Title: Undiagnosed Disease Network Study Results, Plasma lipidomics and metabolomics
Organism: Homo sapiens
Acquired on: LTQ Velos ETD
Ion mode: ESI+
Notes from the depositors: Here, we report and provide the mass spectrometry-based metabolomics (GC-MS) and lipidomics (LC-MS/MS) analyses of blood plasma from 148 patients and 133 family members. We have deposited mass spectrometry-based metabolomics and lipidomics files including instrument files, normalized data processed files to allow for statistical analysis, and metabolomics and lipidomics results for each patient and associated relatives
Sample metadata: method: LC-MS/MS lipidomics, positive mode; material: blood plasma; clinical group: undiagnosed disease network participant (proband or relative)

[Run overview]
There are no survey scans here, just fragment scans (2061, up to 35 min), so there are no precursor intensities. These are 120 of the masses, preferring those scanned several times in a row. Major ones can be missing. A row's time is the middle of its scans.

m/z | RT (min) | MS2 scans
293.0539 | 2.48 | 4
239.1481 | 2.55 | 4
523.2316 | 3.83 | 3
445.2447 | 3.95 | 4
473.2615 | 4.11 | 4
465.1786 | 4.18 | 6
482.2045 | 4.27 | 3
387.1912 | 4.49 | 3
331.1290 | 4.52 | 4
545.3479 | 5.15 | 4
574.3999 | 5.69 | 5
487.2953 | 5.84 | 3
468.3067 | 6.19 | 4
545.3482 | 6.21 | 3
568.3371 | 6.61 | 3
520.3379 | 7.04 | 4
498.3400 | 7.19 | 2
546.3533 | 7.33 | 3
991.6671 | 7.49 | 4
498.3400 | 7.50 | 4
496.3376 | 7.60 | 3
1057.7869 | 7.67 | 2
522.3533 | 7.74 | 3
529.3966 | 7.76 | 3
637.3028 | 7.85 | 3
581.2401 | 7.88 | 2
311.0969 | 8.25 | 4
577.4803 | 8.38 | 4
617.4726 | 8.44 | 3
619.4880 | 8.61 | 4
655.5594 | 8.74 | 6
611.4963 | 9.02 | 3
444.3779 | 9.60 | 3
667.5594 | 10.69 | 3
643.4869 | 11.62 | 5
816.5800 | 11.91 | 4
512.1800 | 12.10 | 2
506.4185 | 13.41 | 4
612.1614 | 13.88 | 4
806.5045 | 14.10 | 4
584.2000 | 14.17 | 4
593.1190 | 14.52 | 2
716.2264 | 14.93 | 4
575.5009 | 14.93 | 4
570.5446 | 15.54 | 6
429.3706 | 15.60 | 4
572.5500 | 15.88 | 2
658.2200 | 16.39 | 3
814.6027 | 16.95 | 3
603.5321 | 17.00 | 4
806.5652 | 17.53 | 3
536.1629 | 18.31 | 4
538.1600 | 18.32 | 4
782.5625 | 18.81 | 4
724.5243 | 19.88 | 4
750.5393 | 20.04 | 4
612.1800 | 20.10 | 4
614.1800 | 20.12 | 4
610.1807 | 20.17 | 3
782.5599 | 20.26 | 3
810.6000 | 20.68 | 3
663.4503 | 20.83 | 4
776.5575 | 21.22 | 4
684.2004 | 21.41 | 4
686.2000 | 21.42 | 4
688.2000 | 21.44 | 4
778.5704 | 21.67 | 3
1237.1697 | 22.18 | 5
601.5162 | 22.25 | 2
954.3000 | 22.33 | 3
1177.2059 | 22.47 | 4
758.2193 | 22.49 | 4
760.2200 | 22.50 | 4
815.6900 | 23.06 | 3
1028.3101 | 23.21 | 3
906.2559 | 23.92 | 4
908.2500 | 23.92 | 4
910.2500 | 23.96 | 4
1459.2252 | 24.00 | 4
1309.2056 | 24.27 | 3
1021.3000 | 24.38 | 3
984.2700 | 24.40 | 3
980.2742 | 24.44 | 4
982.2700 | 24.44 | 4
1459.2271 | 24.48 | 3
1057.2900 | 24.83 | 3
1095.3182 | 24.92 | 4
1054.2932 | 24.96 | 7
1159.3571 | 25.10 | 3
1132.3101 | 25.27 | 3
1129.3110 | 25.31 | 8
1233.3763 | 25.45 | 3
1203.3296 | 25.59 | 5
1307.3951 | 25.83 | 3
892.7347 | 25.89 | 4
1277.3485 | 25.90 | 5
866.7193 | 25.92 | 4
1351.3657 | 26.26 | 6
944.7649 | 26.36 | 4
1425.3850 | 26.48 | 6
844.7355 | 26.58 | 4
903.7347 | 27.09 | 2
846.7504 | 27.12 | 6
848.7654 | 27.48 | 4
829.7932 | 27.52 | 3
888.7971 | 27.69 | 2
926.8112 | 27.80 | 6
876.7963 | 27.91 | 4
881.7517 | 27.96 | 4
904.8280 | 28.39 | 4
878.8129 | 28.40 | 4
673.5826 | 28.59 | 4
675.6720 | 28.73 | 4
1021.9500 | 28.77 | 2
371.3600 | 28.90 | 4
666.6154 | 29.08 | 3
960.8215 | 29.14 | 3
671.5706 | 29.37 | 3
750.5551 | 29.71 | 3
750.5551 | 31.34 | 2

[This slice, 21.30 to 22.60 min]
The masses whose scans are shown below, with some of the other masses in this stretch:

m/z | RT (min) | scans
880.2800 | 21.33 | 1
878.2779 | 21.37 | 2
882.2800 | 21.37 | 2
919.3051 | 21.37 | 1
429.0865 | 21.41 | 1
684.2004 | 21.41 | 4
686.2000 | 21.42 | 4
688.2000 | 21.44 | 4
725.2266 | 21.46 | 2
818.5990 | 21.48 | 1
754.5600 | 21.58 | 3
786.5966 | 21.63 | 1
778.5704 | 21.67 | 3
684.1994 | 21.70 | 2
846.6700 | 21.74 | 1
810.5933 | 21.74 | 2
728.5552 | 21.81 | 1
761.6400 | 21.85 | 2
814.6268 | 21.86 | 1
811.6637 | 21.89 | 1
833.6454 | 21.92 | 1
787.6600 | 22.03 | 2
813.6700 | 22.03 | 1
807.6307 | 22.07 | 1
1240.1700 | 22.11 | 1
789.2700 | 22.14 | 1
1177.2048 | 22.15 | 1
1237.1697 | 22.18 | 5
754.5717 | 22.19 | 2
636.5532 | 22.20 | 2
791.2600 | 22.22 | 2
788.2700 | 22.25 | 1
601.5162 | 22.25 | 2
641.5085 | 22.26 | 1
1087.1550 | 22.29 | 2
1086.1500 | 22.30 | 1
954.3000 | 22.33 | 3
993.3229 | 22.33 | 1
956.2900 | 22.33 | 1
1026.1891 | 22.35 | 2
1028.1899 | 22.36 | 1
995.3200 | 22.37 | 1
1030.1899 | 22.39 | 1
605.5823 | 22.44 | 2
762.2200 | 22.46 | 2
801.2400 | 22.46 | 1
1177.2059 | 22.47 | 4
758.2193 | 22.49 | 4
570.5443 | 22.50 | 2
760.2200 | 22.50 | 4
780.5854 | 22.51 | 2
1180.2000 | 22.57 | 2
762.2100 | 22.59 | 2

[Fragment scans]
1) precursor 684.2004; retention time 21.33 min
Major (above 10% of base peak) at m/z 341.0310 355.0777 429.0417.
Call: Likely siloxane background ion. This scan alone may not settle the call. Estimated probability 0.93.

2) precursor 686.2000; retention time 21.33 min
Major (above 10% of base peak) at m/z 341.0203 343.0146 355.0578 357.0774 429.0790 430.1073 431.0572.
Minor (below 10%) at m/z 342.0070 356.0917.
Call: Likely siloxane background ion. This scan alone may not settle the call. Estimated probability 0.93.

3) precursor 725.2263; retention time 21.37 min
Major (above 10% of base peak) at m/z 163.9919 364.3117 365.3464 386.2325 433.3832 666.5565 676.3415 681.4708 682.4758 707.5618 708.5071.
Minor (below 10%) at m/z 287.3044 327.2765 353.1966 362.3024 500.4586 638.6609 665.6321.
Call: Tentative composition C33H41O18+. This scan alone may not settle the call. Much of the strong signal is not assigned to this ion.

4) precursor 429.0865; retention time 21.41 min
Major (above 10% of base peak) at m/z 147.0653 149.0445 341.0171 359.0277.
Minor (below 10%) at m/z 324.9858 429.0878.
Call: Likely siloxane background ion. Estimated probability 0.95.

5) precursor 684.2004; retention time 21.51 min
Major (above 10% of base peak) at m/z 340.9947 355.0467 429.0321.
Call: Likely siloxane background ion. This scan alone may not settle the call. Estimated probability 0.93.

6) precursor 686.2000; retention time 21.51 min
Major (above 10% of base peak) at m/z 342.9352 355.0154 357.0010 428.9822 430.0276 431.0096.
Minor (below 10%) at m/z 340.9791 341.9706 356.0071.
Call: Likely siloxane background ion. This scan alone may not settle the call. Estimated probability 0.93.

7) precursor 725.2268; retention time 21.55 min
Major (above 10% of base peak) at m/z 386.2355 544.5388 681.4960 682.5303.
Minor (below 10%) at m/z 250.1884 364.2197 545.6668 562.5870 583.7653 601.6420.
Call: Tentative composition C33H41O18+. This scan alone may not settle the call. Much of the strong signal is not assigned to this ion.

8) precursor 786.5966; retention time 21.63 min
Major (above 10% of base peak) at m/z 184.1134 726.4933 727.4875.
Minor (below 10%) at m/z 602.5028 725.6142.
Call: Tentative composition C44H85NO8P+.

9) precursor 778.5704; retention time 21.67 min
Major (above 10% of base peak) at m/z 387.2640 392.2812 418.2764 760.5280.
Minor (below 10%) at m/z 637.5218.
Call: Tentative composition C45H81NO7P+. This scan alone may not settle the call. Estimated probability 0.69.
Fragment ions: 387.2640 = C21H40O4P+

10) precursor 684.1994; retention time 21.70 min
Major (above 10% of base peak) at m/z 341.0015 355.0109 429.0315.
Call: Likely siloxane background ion. This scan alone may not settle the call. Estimated probability 0.93.

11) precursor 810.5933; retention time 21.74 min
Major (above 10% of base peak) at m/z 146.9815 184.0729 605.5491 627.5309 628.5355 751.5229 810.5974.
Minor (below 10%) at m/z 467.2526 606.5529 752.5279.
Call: The ion is C44H86NNaO8P+. This scan alone may not settle the call. Estimated probability 0.93.
Fragment ions: 810.5974 = C44H86NNaO8P+ precursor | 751.5229 = C41H77NaO8P+ (loss of C3H9N) | 605.5491 = C39H73O4+ | 467.2526 = C23H41NaO6P+ | 146.9815 = C2H5NaO4P+

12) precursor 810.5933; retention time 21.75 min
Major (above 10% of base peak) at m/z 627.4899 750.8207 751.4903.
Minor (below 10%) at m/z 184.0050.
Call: The ion is C44H86NNaO8P+. This scan alone may not settle the call. Much of the strong signal is not assigned to this ion.

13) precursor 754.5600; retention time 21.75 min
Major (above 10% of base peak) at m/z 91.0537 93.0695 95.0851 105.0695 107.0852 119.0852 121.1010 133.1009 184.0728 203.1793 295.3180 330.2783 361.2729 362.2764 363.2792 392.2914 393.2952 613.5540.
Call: Fragments with one fitting formula: 133.1009 C10H13+, 121.1010 C9H13+, 119.0852 C9H11+, 107.0852 C8H11+, 105.0695 C8H9+, 95.0851 C7H11+, 93.0695 C7H9+, 91.0537 C7H7+. Possible markers: 91.0537 (benzyl or tropylium). No confident formula. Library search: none.

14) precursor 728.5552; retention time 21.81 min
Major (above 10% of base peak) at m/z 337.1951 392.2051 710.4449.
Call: Tentative composition C41H79NO7P+. This scan alone may not settle the call.

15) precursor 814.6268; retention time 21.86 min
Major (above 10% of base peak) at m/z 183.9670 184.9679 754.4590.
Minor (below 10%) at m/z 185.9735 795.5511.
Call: Tentative composition C46H89NO8P+. This scan alone may not settle the call. Much of the strong signal is not assigned to this ion.

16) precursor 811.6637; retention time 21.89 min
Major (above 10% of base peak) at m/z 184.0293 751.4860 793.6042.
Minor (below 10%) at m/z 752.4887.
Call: The ion is C47H92N2O6P+. This scan alone may not settle the call.

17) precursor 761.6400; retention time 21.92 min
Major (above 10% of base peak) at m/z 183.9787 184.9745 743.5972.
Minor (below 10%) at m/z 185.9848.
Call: Tentative composition C43H88N2O6P+. The selected precursor is its M+2 isotope peak.

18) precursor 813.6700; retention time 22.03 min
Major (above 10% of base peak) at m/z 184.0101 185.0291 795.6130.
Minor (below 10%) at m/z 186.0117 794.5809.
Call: Tentative composition C47H92N2O6P+. The selected precursor is its M+2 isotope peak.

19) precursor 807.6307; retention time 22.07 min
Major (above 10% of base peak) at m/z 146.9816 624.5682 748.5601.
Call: Tentatively the lipid SM 40:2;O2 (C45H89N2O6P, [M+Na]+). Estimated probability 0.51.
Fragment ions: 748.5601 = C42H80NNaO6P+ (loss of C3H9N) | 146.9816 = C2H5NaO4P+

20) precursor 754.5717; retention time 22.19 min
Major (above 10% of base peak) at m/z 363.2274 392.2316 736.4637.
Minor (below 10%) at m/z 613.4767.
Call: The ion is C43H81NO7P+. This scan alone may not settle the call. Estimated probability 0.97.
Fragment ions: 363.2274 = C18H36O5P+

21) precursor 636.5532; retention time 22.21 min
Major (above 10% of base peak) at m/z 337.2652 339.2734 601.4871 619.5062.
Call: Tentative composition C39H74NO5+. This scan alone may not settle the call. Much of the strong signal is not assigned to this ion.

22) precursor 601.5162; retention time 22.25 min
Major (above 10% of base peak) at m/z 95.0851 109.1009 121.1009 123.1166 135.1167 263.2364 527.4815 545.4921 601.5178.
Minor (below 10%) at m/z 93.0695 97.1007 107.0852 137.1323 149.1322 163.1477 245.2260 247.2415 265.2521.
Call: Tentative composition C39H69O4+. Estimated probability 0.85.
Fragment ions: 601.5178 = C39H69O4+ precursor | 545.4921 = C36H65O3+ (loss of C3H4O) | 527.4815 = C36H63O2+ (loss of C3H6O2) | 265.2521 = C18H33O+ | 263.2364 = C18H31O+ | 247.2415 = C18H31+ | 245.2260 = C18H29+ | 163.1477 = C12H19+ | 149.1322 = C11H17+ | 137.1323 = C10H17+ | 135.1167 = C10H15+ | 123.1166 = C9H15+ | 121.1009 = C9H13+ | 109.1009 = C8H13+ | 107.0852 = C8H11+ | 97.1007 = C7H13+ | 95.0851 = C7H11+ | 93.0695 = C7H9+

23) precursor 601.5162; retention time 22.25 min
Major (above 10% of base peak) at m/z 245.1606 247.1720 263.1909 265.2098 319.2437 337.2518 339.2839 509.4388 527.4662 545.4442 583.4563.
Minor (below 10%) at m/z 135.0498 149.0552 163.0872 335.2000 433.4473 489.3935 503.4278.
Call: Tentative composition C39H69O4+. This scan alone may not settle the call. Much of the strong signal is not assigned to this ion.

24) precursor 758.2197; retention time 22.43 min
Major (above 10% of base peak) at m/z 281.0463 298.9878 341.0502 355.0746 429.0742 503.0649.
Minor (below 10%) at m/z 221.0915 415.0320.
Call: Likely siloxane background ion. This scan alone may not settle the call. Estimated probability 0.93.

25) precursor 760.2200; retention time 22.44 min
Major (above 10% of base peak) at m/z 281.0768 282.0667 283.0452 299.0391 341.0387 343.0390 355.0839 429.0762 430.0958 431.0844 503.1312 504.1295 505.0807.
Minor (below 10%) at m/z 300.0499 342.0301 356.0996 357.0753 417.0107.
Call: Likely siloxane background ion. This scan alone may not settle the call. Estimated probability 0.93.

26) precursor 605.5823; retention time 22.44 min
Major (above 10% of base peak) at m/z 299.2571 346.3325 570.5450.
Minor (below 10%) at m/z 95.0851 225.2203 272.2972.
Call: Precursor loses H2O + NH3 to 570.5450. Fragments with one fitting formula: 95.0851 C7H11+. No confident formula. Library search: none.

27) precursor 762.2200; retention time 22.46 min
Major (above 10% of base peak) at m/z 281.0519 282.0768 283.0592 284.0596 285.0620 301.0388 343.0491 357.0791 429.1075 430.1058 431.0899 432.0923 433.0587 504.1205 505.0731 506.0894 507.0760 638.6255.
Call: Tentative composition C35H40NO18+. Estimated probability 0.52.
Fragment ions: 507.0760 = C22H19O14+ | 433.0587 = C16H17O14+ | 432.0923 = C20H18NO10+ | 431.0899 = C13H21NO15+• | 429.1075 = C11H25O17+ | 357.0791 = C15H17O10+ | 343.0491 = C10H15O13+ | 301.0388 = C8H13O12+ | 283.0592 = C16H11O5+ | 281.0519 = C12H11NO7+•

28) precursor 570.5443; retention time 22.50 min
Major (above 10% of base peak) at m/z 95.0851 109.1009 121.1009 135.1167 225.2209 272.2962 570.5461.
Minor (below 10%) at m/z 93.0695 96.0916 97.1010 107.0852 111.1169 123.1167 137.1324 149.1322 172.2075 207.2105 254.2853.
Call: Fragments with one fitting formula: 149.1322 C11H17+, 137.1324 C10H17+, 135.1167 C10H15+, 123.1167 C9H15+, 121.1009 C9H13+, 111.1169 C8H15+, 109.1009 C8H13+, 107.0852 C8H11+, 97.1010 C7H13+, 95.0851 C7H11+, 93.0695 C7H9+. No confident formula. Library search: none.

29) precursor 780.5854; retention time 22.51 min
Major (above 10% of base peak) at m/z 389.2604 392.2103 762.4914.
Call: Tentative composition C45H83NO7P+. Estimated probability 0.52.
Fragment ions: 392.2103 = C22H33O4P+•

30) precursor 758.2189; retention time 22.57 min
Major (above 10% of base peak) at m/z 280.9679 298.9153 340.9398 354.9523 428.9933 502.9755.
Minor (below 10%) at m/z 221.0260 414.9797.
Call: Likely siloxane background ion. This scan alone may not settle the call. Estimated probability 0.93.

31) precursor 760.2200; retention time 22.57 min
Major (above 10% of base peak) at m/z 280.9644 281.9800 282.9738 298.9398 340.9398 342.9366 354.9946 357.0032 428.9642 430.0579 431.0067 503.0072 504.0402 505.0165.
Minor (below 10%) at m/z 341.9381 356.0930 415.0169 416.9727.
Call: Likely siloxane background ion. This scan alone may not settle the call. Estimated probability 0.93.

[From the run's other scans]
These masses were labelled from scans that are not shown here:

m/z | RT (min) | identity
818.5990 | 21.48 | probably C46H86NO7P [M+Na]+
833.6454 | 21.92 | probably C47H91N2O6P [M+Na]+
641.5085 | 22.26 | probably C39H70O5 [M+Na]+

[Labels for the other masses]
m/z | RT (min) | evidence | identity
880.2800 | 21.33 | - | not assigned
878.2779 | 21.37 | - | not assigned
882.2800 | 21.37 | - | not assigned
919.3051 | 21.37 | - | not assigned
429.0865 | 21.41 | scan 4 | probably a siloxane background ion
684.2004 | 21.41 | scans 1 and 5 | probably a siloxane background ion
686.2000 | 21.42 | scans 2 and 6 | probably a siloxane background ion
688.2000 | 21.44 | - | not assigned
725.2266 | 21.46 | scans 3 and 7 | tentatively C33H41O18+ (the spectrum may be mixed)
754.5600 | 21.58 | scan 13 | not assigned
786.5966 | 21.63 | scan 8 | tentatively C44H85NO8P+
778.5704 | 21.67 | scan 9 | tentatively C45H81NO7P+
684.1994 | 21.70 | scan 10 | probably a siloxane background ion
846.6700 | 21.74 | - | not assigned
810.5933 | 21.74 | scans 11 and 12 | probably C44H86NNaO8P+
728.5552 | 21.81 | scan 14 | tentatively C41H79NO7P+
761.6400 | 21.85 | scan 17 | perhaps an isotope peak of C43H88N2O6P+
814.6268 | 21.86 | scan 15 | tentatively C46H89NO8P+ (the spectrum may be mixed)
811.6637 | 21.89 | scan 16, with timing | probably [M+H]+ of the molecule that gives 833.6454 (C47H91N2O6P)
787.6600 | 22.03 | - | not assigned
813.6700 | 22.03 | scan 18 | perhaps an isotope peak of C47H92N2O6P+
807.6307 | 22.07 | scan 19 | tentatively SM 40:2;O2, C45H89N2O6P [M+Na]+
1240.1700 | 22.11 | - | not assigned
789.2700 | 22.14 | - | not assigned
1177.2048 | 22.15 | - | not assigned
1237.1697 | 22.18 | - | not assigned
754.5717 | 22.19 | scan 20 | probably C43H81NO7P+
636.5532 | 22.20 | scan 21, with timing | probably [M+NH4]+ of the molecule that gives 641.5085 (C39H70O5)
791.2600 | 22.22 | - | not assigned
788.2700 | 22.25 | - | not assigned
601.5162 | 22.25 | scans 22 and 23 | tentatively C39H69O4+
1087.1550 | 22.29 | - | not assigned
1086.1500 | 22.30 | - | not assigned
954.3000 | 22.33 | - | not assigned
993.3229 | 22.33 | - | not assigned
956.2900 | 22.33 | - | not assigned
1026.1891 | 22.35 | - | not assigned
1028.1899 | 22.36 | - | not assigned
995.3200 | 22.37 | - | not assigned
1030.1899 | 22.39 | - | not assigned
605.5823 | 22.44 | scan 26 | not assigned
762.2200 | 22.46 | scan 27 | tentatively C35H40NO18+
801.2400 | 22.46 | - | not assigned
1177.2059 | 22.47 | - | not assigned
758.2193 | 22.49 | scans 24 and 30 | probably a siloxane background ion
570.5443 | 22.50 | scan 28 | not assigned
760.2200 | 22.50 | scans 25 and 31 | probably a siloxane background ion
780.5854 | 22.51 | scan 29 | tentatively C45H83NO7P+
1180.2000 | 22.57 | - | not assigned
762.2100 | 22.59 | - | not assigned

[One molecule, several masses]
- At 21.92 min, 2 masses probably come from one molecule, C47H91N2O6P: 833.6454 [M+Na]+ and 811.6637 [M+H]+.
- At 22.26 min, 2 masses probably come from one molecule, C39H70O5: 641.5085 [M+Na]+ and 636.5532 [M+NH4]+.